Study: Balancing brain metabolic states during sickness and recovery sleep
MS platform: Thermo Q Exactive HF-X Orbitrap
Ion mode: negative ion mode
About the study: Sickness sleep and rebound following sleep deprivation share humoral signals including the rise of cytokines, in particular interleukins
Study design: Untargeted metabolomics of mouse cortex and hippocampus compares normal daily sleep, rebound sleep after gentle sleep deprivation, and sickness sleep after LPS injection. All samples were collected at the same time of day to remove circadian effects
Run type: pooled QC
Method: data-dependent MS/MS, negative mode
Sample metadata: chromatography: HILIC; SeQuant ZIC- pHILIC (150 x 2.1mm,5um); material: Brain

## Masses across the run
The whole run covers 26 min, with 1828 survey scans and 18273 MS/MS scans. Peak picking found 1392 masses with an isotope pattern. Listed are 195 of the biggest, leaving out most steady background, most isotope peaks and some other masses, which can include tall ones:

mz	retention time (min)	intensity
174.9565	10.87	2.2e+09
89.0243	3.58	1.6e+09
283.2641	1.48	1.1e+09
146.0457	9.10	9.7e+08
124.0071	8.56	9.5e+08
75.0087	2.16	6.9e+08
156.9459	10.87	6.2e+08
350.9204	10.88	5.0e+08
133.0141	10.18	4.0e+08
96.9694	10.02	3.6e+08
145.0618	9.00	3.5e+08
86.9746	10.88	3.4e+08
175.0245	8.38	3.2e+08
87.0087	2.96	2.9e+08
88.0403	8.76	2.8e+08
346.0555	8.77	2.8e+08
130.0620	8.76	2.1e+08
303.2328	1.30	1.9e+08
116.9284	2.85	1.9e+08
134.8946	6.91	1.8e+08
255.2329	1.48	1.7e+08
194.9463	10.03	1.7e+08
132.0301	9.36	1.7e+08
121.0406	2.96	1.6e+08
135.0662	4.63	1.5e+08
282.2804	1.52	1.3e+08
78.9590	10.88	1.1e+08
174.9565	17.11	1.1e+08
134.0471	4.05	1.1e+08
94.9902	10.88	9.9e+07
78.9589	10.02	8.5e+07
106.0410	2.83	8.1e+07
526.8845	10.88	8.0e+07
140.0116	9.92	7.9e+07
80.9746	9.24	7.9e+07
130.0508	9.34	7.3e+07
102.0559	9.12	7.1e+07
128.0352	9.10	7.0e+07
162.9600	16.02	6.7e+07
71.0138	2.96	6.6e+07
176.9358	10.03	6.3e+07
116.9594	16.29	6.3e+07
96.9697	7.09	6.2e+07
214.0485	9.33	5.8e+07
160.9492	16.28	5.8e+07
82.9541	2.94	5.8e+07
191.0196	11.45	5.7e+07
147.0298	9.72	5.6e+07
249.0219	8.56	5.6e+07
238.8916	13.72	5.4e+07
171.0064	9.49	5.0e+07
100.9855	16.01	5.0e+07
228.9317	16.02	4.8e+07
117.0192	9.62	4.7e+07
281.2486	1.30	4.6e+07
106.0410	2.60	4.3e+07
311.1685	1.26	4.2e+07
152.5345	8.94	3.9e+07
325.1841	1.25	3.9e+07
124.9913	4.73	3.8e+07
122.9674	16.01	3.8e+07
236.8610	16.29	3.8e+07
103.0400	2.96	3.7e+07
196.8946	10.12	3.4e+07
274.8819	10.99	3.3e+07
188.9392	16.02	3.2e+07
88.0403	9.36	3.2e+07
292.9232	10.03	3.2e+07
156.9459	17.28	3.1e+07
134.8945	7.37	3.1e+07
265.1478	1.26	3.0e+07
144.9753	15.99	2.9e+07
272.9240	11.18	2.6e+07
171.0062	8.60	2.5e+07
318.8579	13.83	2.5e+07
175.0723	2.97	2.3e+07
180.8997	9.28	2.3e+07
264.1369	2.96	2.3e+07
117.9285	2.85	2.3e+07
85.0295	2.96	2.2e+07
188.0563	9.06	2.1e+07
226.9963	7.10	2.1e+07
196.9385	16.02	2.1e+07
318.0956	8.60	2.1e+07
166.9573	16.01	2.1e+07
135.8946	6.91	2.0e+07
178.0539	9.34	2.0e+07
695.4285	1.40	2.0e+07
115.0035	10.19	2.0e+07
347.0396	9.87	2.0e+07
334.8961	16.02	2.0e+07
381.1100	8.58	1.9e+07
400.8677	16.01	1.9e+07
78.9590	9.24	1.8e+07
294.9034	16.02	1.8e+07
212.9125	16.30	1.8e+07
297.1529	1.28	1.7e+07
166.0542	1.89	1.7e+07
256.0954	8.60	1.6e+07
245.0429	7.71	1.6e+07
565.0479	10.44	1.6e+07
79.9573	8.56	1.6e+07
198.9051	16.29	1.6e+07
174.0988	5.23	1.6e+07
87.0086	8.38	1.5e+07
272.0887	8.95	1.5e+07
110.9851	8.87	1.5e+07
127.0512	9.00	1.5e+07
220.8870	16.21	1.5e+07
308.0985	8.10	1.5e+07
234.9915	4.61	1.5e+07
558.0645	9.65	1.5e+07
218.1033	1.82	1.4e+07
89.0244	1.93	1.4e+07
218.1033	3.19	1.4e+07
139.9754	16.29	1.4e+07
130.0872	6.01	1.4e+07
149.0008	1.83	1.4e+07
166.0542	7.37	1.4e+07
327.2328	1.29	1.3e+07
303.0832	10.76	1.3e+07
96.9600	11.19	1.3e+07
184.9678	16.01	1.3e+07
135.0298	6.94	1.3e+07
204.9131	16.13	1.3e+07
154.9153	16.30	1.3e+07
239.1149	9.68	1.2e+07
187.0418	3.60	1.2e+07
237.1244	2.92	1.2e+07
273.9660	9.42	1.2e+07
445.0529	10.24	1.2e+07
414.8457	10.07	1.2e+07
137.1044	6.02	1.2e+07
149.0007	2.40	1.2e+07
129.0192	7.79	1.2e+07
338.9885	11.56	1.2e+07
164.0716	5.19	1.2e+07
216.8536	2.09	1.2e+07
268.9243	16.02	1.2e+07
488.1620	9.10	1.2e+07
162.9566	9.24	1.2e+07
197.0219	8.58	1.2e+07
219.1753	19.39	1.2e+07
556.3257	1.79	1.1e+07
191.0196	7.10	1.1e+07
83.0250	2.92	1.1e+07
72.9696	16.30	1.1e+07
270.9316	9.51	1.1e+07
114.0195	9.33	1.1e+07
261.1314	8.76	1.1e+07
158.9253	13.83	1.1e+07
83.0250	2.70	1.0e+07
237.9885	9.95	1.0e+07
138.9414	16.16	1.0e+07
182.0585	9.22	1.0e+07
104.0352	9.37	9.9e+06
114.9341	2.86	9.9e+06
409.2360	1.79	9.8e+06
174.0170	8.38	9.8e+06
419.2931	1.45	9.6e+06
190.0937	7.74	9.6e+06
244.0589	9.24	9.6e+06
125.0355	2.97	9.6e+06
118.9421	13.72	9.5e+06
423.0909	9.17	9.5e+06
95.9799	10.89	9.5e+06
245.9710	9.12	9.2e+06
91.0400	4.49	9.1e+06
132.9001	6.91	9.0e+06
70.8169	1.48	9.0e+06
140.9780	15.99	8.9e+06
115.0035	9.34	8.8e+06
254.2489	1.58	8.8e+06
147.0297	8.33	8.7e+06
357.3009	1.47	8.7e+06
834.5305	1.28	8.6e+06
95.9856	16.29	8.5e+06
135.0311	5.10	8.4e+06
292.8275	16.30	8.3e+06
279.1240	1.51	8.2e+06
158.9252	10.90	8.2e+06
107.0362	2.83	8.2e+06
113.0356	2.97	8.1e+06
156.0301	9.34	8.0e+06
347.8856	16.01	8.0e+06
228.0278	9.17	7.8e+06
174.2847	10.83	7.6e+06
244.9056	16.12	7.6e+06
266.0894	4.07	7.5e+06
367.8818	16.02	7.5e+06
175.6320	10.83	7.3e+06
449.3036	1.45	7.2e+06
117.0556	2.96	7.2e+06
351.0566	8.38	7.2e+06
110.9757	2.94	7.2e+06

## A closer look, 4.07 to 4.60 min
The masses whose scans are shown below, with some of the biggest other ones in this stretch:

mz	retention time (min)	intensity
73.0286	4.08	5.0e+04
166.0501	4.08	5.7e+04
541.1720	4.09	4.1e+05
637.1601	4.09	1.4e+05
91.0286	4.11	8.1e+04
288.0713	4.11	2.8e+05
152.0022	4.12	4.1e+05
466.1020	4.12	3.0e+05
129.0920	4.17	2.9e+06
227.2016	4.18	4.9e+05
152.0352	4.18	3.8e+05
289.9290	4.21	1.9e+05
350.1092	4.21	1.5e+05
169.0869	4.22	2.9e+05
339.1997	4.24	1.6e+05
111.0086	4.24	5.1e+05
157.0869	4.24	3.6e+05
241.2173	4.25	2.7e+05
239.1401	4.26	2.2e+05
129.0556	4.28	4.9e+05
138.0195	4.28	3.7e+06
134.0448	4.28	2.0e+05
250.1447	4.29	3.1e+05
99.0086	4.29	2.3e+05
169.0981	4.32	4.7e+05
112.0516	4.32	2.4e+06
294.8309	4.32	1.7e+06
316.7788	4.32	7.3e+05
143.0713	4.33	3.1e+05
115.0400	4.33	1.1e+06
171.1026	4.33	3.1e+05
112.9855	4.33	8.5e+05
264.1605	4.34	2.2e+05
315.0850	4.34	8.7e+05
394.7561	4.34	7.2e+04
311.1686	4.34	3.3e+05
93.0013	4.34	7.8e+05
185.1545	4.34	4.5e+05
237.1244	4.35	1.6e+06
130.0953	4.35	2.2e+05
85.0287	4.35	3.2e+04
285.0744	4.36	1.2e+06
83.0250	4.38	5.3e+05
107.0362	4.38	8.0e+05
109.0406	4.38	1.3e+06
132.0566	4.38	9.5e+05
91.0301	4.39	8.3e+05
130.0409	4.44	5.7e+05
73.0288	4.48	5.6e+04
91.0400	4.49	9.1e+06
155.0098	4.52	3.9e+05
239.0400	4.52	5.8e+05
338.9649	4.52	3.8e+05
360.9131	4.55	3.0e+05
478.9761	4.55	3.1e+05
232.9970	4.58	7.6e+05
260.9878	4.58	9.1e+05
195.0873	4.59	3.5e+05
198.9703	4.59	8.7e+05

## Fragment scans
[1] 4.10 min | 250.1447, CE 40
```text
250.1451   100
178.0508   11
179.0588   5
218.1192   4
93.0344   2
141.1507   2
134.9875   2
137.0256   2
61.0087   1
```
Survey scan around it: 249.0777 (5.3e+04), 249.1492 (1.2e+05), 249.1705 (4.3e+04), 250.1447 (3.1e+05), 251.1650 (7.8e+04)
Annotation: Ion C14H20NO3-, likely [M-H]- of C14H21NO3; structure open. Confidence 0.90.
Peaks:
- m/z 93.0344 C6H5O-
- m/z 178.0508 C9H8NO3- (C5H12 lost)
- m/z 179.0588 C9H9NO3-•
- m/z 218.1192 C13H16NO2- (CH4O lost)
- m/z 250.1451 precursor

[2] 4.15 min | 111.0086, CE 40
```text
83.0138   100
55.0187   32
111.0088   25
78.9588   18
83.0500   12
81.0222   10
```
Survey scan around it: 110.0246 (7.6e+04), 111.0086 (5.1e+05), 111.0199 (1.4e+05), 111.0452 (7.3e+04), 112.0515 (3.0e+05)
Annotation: Ion C5H3O3-, likely [M-H]- of C5H4O3; structure open. Confidence 0.98.
Peaks:
- m/z 55.0187 C3H3O- (C2O2 lost)
- m/z 83.0138 C4H3O2- (CO lost)
- m/z 111.0088 precursor
Chance of each structure for C5H4O3 [M-H]-:
- 7% 2-hydroxyfuran-3-carbaldehyde, O=Cc1ccoc1O
- 6% 4-hydroxyfuran-2-carbaldehyde, O=Cc1cc(O)co1
- 6% 3-hydroxyfuran-2-carbaldehyde, O=Cc1occc1O
- 6% 3-hydroxy-2H-pyran-2-one, O=c1occcc1O
- 3% 5-hydroxycyclopent-3-ene-1,2-dione, O=C1C=CC(O)C1=O (in silico)
- 72% something else

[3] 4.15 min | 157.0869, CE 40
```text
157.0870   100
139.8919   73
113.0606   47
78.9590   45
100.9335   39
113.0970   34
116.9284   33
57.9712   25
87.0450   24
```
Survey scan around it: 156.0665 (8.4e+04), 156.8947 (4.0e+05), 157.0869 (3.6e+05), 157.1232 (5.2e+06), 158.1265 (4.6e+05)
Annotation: Ion C8H13O3-, likely [M-H]- of C8H14O3; structure open. The spectrum may be mixed.

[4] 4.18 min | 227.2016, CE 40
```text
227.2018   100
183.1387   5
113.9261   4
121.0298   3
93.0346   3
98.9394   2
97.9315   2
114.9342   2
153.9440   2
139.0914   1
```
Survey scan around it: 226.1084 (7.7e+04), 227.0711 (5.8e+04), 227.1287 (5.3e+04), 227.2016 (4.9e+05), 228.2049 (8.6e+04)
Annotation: Ion C14H27O2-, likely [M-H]- of C14H28O2; structure open.

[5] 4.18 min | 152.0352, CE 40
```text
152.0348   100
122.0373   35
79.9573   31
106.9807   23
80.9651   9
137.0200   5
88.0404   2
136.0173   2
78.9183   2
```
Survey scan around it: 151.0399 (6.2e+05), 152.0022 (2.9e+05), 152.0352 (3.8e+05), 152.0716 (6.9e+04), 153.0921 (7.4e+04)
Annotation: Ion C7H6NO3-, likely [M-H]- of C7H7NO3; structure open.

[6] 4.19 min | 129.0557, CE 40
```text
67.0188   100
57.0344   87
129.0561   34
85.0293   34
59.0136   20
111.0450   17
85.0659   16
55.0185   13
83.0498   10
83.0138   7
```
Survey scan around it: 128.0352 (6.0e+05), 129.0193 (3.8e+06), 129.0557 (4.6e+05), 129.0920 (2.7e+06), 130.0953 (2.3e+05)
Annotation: The ion is C6H9O3-. Confidence 1.00.
Peaks:
- m/z 55.0185 C3H3O- (C3H6O2 lost)
- m/z 57.0344 C3H5O- (C3H4O2 lost)
- m/z 59.0136 C2H3O2- (C4H6O lost)
- m/z 67.0188 C4H3O- (C2H6O2 lost)
- m/z 83.0138 C4H3O2- (C2H6O lost)
- m/z 83.0498 C5H7O- (CH2O2 lost)
- m/z 85.0293 C4H5O2- (C2H4O lost)
- m/z 85.0659 C5H9O- (CO2 lost)
- m/z 111.0450 C6H7O2- (H2O lost)
- m/z 129.0561 precursor

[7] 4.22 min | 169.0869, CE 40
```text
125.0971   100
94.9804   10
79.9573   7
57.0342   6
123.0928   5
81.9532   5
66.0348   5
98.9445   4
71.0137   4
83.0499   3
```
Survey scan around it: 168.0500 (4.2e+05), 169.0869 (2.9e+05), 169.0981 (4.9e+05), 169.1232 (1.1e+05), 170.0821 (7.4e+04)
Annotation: Mass differences fit CO2 to 125.0971. Candidate ion formulas, none certain: C9H13O3-, score 0.74. Top candidate: [M-H]- of C9H14O3. Under C9H13O3-: peaks explained: 125.0971 C8H13O-, 57.0342 C3H5O-. The spectrum may be mixed.

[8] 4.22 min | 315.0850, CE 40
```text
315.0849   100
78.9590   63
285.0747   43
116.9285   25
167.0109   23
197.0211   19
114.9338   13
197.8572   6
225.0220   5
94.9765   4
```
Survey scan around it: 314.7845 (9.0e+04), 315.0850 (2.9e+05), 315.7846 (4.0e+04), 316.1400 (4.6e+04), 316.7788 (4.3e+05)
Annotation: Ion formula probably C10H20O9P-. Confidence 0.87.
Peaks:
- m/z 78.9590 O3P-
- m/z 167.0109 C4H8O5P-
- m/z 197.0211 C5H10O6P-
- m/z 285.0747 C9H18O8P- (CH2O lost)
- m/z 315.0849 precursor

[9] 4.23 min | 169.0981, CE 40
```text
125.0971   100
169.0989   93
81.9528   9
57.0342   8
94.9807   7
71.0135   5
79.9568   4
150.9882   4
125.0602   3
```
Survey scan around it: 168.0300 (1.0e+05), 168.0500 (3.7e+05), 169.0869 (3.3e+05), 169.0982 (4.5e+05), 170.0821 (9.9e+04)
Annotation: Ion formula probably C8H13N2O2-. The spectrum may be mixed.

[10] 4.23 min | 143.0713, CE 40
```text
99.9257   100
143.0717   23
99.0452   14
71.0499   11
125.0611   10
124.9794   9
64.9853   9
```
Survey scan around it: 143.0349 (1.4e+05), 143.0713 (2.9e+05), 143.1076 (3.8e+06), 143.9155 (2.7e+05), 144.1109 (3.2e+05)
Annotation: The ion is C7H11O3-. The spectrum may be mixed.

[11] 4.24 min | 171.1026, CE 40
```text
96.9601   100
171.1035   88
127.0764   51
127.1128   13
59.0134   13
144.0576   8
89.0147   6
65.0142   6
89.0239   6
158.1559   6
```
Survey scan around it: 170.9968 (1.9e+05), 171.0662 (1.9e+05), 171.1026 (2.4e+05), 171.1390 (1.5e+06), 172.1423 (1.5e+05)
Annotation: Ion formula probably C9H15O3-. The spectrum may be mixed.

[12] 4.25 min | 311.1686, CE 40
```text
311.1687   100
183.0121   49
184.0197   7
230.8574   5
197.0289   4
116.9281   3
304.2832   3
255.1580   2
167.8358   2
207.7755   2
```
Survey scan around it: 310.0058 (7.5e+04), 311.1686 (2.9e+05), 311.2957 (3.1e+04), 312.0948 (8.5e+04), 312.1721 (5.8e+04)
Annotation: Ion formula probably C17H27O3S-. The call may need more than this one scan. Confidence 0.84.
Peaks:
- m/z 183.0121 C8H7O3S-
- m/z 184.0197 C8H8O3S-•
- m/z 311.1687 precursor

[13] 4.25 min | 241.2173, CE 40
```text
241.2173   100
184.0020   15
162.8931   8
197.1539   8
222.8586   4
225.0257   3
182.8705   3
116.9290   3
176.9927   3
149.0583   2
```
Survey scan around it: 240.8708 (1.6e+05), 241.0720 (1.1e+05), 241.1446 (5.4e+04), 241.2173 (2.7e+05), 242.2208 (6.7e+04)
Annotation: Ion C15H29O2-, likely [M-H]- of C15H30O2; structure open. The spectrum may be mixed.

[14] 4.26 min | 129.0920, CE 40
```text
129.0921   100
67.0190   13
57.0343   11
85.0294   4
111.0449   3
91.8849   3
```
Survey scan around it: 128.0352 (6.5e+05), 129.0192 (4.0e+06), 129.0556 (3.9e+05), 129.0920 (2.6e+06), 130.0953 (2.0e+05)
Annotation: Ion C7H13O2-, likely [M-H]- of C7H14O2; structure open. Confidence 0.86. The spectrum may be mixed.
Peaks:
- m/z 57.0343 C3H5O- (C4H8O lost)
- m/z 67.0190 C4H3O-
- m/z 85.0294 C4H5O2- (C3H8 lost)
- m/z 129.0921 precursor

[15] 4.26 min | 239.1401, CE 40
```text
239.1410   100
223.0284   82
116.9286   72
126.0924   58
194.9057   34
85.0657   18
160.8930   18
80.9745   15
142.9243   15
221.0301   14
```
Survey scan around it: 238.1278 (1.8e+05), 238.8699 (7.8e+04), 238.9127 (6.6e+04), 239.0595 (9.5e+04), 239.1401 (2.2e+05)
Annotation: No annotation. The spectrum may be mixed.

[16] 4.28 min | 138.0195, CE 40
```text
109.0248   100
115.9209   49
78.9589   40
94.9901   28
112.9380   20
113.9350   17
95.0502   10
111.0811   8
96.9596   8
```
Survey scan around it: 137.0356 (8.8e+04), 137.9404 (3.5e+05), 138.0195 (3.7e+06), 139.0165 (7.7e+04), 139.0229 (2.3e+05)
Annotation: Ion formula probably C6H4NO3-. The call may need more than this one scan. Much of the strong signal is not assigned to this ion.

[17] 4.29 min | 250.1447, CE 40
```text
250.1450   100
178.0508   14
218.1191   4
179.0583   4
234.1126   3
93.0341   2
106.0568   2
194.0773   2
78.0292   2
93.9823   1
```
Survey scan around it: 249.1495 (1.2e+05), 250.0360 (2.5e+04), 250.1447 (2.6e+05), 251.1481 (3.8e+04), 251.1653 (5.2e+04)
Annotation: Ion C14H20NO3-, likely [M-H]- of C14H21NO3; structure open. Confidence 0.92.
Peaks:
- m/z 93.0341 C6H5O-
- m/z 178.0508 C9H8NO3- (C5H12 lost)
- m/z 179.0583 C9H9NO3-•
- m/z 218.1191 C13H16NO2- (CH4O lost)
- m/z 234.1126 C13H16NO3- (CH4 lost)
- m/z 250.1450 precursor

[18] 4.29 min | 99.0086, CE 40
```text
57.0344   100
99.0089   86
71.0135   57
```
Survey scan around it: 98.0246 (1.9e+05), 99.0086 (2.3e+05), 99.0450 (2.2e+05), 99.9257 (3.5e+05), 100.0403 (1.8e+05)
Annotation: Ion C4H3O3-, likely [M-H]- of C4H4O3; structure open. The spectrum may be mixed.

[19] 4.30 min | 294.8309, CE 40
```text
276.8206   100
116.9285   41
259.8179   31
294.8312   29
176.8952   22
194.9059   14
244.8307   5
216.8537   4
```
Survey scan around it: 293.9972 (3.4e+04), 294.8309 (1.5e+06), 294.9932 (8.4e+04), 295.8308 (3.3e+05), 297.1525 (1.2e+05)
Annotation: Likely inorganic or metal-containing ion. Confidence 0.80.

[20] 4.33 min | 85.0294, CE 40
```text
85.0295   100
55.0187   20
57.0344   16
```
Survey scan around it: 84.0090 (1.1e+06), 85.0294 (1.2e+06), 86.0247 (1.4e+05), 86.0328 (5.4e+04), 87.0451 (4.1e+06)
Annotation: Ion C4H5O2-, likely [M-H]- of C4H6O2; structure open. Confidence 0.99.
Peaks:
- m/z 55.0187 C3H3O- (CH2O lost)
- m/z 57.0344 C3H5O- (CO lost)
- m/z 85.0295 precursor
Chance of each structure for C4H6O2 [M-H]-:
- 33% Methacrylic acid, C=C(C)C(=O)O
- 14% Crotonic acid, CC=CC(=O)O
- 53% something else

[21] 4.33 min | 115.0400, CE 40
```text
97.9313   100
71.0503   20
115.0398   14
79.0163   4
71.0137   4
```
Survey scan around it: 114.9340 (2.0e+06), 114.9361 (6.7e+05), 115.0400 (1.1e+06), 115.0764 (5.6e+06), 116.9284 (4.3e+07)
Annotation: Ion C5H7O3-, likely [M-H]- of C5H8O3; structure open. The spectrum may be mixed.

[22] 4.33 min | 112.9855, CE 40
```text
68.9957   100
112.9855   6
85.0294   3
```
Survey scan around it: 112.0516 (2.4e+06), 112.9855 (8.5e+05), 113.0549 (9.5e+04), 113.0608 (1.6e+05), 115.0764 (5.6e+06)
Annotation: [M-H]- of C2HF3O2, probably Trifluoroacetic acid, O=C(O)C(F)(F)F. Confidence 0.82. Likely class: Carboxylic acids and derivatives.
Peaks:
- m/z 68.9957 CF3- (CO2 lost)
- m/z 112.9855 precursor
Chance of each structure for C2HF3O2 [M-H]-:
- 82% Trifluoroacetic acid, O=C(O)C(F)(F)F
- 18% something else

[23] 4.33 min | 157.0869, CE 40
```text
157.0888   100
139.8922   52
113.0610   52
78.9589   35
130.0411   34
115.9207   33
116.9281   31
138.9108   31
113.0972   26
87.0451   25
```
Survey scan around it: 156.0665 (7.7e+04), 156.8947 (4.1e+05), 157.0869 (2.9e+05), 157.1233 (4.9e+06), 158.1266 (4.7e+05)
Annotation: Ion C8H13O3-, likely [M-H]- of C8H14O3; structure open. The spectrum may be mixed.

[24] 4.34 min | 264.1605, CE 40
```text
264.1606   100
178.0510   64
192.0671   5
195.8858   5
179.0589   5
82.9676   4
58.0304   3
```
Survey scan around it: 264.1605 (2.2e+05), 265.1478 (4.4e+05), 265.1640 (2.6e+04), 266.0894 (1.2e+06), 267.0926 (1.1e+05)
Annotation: Ion C15H22NO3-, likely [M-H]- of C15H23NO3; structure open. Confidence 0.98.
Peaks:
- m/z 58.0304 C2H4NO-
- m/z 178.0510 C9H8NO3- (C6H14 lost)
- m/z 192.0671 C10H10NO3- (C5H12 lost)
- m/z 264.1606 precursor

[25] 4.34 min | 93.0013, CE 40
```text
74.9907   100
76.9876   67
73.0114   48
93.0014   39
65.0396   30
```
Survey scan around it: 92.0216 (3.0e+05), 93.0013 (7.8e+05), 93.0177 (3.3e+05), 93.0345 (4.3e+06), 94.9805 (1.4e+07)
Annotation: Ion formula probably C2H5O2S-. This ion alone may not settle the call. The spectrum may be mixed.

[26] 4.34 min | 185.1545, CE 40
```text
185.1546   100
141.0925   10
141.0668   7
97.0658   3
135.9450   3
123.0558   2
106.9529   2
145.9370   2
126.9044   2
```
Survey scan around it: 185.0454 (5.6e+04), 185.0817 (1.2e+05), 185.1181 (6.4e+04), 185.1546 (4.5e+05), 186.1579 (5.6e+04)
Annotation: Ion C11H21O2-, likely [M-H]- of C11H22O2; structure open.

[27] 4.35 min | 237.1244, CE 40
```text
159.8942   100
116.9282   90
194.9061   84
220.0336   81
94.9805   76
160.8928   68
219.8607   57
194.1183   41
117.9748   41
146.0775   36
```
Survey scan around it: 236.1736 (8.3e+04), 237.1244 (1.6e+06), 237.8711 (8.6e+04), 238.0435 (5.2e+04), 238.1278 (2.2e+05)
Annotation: Ion C12H17N2O3-, likely [M-H]- of C12H18N2O3; structure open. Much of the strong signal is not assigned to this ion.

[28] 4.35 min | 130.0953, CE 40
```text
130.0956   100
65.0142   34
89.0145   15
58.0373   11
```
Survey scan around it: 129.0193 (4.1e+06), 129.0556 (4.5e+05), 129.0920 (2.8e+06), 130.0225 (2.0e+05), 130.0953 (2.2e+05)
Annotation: Ion formula probably C7H13O2-. What was isolated is the M+1 isotope of that ion. The spectrum may be mixed.

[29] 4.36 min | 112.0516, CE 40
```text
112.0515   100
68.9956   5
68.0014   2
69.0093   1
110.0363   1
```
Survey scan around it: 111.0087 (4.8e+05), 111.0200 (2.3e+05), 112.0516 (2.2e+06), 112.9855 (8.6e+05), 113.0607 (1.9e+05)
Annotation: The ion is C4H6N3O-.

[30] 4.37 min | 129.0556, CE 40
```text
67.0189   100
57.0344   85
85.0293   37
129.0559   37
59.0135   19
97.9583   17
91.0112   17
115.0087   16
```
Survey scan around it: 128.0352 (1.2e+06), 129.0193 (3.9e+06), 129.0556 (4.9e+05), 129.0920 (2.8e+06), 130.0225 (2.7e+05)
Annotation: The ion is C6H9O3-. Confidence 1.00.
Peaks:
- m/z 57.0344 C3H5O- (C3H4O2 lost)
- m/z 59.0135 C2H3O2- (C4H6O lost)
- m/z 67.0189 C4H3O- (C2H6O2 lost)
- m/z 85.0293 C4H5O2- (C2H4O lost)
- m/z 129.0559 precursor

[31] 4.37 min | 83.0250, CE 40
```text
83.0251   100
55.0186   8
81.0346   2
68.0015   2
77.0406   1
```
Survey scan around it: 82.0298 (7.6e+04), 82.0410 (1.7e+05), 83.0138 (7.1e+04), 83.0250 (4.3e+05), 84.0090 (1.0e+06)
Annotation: Ion C3H3N2O-, likely [M-H]- of C3H4N2O; structure open.

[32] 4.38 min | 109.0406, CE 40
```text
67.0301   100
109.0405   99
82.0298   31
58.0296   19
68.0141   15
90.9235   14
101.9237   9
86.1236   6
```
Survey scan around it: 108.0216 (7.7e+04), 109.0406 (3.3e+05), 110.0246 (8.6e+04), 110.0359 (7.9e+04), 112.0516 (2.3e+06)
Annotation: Ion C5H5N2O-, likely [M-H]- of C5H6N2O; structure open. Confidence 0.96.
Peaks:
- m/z 67.0301 C3H3N2- (C2H2O lost)
- m/z 68.0141 C3H2NO- (C2H3N lost)
- m/z 82.0298 C4H4NO- (HCN lost)
- m/z 109.0405 precursor

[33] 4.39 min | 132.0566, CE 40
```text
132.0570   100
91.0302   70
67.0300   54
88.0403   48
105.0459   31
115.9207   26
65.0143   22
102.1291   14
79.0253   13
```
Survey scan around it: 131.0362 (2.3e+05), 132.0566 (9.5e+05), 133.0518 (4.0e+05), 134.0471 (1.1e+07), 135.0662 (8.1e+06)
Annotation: Ion C7H6N3-, likely [M-H]- of C7H7N3; structure open. Confidence 0.85.
Peaks:
- m/z 65.0143 C3HN2- (C4H5N lost)
- m/z 67.0300 C3H3N2- (C4H3N lost)
- m/z 91.0302 C5H3N2- (C2H3N lost)
- m/z 105.0459 C6H5N2- (HCN lost)
- m/z 132.0570 precursor
Chance of each structure for C7H7N3 [M-H]-:
- 6% 3-(cyanomethyl)pentanedinitrile, N#CCC(CC#N)CC#N
- 4% imidazo[1,2-a]pyridin-5-amine, Nc1cccc2nccn12
- 4% 1-(1H-pyrrol-2-yl)imidazole, c1c[nH]c(-n2ccnc2)c1
- 86% something else

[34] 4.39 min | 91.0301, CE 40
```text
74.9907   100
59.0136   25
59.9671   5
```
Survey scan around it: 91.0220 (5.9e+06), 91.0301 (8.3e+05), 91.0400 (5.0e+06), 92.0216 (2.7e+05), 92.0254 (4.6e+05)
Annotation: The ion is C5H3N2-. This ion alone may not settle the call. Much of the strong signal is not assigned to this ion. The spectrum may be mixed.

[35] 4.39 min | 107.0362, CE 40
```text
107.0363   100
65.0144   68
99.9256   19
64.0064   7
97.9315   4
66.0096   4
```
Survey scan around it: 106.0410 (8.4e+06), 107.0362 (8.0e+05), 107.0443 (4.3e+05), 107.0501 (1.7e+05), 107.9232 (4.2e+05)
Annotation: The ion is C4H3N4-. May be an in-source fragment. Confidence 1.00.
Peaks:
- m/z 65.0144 C3HN2- (CH2N2 lost)
- m/z 107.0363 precursor

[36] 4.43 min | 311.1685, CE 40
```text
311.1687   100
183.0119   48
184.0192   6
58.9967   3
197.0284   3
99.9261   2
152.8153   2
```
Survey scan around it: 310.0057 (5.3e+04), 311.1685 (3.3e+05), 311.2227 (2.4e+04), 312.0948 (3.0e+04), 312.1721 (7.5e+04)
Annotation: Ion C17H27O3S-, likely [M-H]- of C17H28O3S; structure open. Confidence 0.98. Likely class: Benzene and substituted derivatives.
Peaks:
- m/z 58.9967 C2H3S-
- m/z 183.0119 C8H7O3S-
- m/z 184.0192 C8H8O3S-•
- m/z 197.0284 C9H9O3S-
- m/z 311.1687 precursor
Chance of each structure for C17H28O3S [M-H]-:
- 13% 4-undecan-3-ylbenzenesulfonic acid, CCCCCCCCC(CC)c1ccc(S(=O)(=O)O)cc1
- 11% 4-undecan-6-ylbenzenesulfonic acid, CCCCCC(CCCCC)c1ccc(S(=O)(=O)O)cc1
- 7% C11-LAS, CCCCCCC(CCCC)c1ccc(S(=O)(=O)O)cc1
- 7% 4-undecan-2-ylbenzenesulfonic acid, CCCCCCCCCC(C)c1ccc(S(=O)(=O)O)cc1
- 62% something else

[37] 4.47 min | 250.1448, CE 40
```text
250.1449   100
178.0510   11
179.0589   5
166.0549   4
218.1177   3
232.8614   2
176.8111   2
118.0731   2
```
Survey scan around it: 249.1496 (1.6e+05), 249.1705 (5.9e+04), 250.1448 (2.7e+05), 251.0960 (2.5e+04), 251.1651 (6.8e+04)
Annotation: Ion C14H20NO3-, likely [M-H]- of C14H21NO3; structure open. Confidence 0.91.
Peaks:
- m/z 178.0510 C9H8NO3- (C5H12 lost)
- m/z 179.0589 C9H9NO3-•
- m/z 218.1177 C13H16NO2- (CH4O lost)
- m/z 250.1449 precursor

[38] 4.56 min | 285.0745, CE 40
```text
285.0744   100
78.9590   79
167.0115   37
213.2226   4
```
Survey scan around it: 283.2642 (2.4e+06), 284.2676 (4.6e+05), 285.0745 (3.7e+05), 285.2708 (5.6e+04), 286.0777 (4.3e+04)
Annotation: This mass peaks at the same time as that of scan 8, whose fragments include this mass, so it may be a piece formed before the scan. Going by this scan only: Ion formula probably C9H18O8P-. This scan alone may not settle the call. Confidence 0.87.
Peaks:
- m/z 78.9590 O3P-
- m/z 167.0115 C4H8O5P-
- m/z 285.0744 precursor

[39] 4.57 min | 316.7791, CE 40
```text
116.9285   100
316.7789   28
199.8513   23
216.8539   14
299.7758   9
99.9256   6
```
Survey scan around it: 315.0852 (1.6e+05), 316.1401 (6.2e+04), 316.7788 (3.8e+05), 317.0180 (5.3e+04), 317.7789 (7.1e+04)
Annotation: Likely inorganic or metal-containing ion. Confidence 0.80.

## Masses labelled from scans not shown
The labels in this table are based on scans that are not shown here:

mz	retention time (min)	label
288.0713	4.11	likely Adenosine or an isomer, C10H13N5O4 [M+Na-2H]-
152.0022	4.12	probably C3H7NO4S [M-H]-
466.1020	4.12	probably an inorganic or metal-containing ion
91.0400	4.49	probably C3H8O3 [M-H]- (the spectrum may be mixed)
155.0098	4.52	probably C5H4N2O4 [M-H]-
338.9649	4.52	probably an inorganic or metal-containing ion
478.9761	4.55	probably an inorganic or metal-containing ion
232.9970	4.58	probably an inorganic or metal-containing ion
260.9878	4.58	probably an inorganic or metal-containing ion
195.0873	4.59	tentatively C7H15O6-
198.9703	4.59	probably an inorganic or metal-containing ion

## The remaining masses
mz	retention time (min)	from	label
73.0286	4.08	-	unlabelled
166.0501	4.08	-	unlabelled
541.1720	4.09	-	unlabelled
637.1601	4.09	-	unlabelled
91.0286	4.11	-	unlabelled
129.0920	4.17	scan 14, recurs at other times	probably C7H14O2 [M-H]- (the spectrum may be mixed) (perhaps background, or a peak's tail)
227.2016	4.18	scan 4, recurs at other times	probably C14H28O2 [M-H]- (perhaps background, or a peak's tail)
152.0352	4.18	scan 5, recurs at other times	probably C7H7NO3 [M-H]- (perhaps background, or a peak's tail)
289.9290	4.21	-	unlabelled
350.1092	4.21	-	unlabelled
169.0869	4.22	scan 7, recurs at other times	unlabelled (perhaps background, or a peak's tail)
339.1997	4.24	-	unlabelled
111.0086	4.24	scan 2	probably C5H4O3 [M-H]-
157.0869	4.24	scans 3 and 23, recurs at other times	probably C8H14O3 [M-H]- (the spectrum may be mixed) (perhaps background, or a peak's tail)
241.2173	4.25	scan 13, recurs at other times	probably C15H30O2 [M-H]- (the spectrum may be mixed) (perhaps background, or a peak's tail)
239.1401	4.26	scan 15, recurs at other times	unlabelled (perhaps background, or a peak's tail)
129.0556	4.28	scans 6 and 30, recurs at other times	C6H9O3- (perhaps background, or a peak's tail)
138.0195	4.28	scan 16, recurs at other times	tentatively C6H4NO3- (the spectrum may be mixed) (perhaps background, or a peak's tail)
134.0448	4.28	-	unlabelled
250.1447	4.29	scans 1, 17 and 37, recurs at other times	probably C14H21NO3 [M-H]- (perhaps background, or a peak's tail)
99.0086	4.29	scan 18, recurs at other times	probably C4H4O3 [M-H]- (the spectrum may be mixed) (perhaps background, or a peak's tail)
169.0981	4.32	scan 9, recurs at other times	tentatively C8H13N2O2- (the spectrum may be mixed) (perhaps background, or a peak's tail)
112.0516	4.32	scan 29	probably C4H6N3O-
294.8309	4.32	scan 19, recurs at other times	probably an inorganic or metal-containing ion (perhaps background, or a peak's tail)
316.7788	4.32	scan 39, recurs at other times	probably an inorganic or metal-containing ion (perhaps background, or a peak's tail)
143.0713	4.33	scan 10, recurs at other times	probably C7H11O3- (the spectrum may be mixed) (perhaps background, or a peak's tail)
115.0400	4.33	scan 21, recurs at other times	probably C5H8O3 [M-H]- (the spectrum may be mixed) (perhaps background, or a peak's tail)
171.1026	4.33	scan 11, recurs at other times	tentatively C9H15O3- (the spectrum may be mixed) (perhaps background, or a peak's tail)
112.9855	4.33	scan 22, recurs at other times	likely Trifluoroacetic acid, C2HF3O2 [M-H]-, usually a lab contaminant (perhaps background, or a peak's tail)
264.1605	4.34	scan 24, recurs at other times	probably C15H23NO3 [M-H]- (perhaps background, or a peak's tail)
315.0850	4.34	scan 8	tentatively C10H20O9P-
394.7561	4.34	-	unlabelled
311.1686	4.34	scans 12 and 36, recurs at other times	probably C17H28O3S [M-H]- (perhaps background, or a peak's tail)
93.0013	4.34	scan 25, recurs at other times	tentatively C2H5O2S- (the spectrum may be mixed) (perhaps background, or a peak's tail)
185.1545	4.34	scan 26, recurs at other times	probably C11H22O2 [M-H]- (perhaps background, or a peak's tail)
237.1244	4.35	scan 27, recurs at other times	probably C12H18N2O3 [M-H]- (the spectrum may be mixed) (perhaps background, or a peak's tail)
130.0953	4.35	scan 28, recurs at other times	perhaps an isotope peak of C7H13O2- (perhaps background, or a peak's tail)
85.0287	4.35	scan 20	probably C4H6O2 [M-H]-
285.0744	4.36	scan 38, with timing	C9H18O8P-, probably an in-source fragment of the molecule that gives 315.0850 (tentatively C10H20O9P-)
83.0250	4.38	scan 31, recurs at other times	probably C3H4N2O [M-H]- (perhaps background, or a peak's tail)
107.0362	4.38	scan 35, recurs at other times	C4H3N4- (perhaps background, or a peak's tail)
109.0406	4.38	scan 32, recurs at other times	probably C5H6N2O [M-H]- (perhaps background, or a peak's tail)
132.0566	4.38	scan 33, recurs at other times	probably C7H7N3 [M-H]- (perhaps background, or a peak's tail)
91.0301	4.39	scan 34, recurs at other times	probably C5H3N2- (the spectrum may be mixed) (perhaps background, or a peak's tail)
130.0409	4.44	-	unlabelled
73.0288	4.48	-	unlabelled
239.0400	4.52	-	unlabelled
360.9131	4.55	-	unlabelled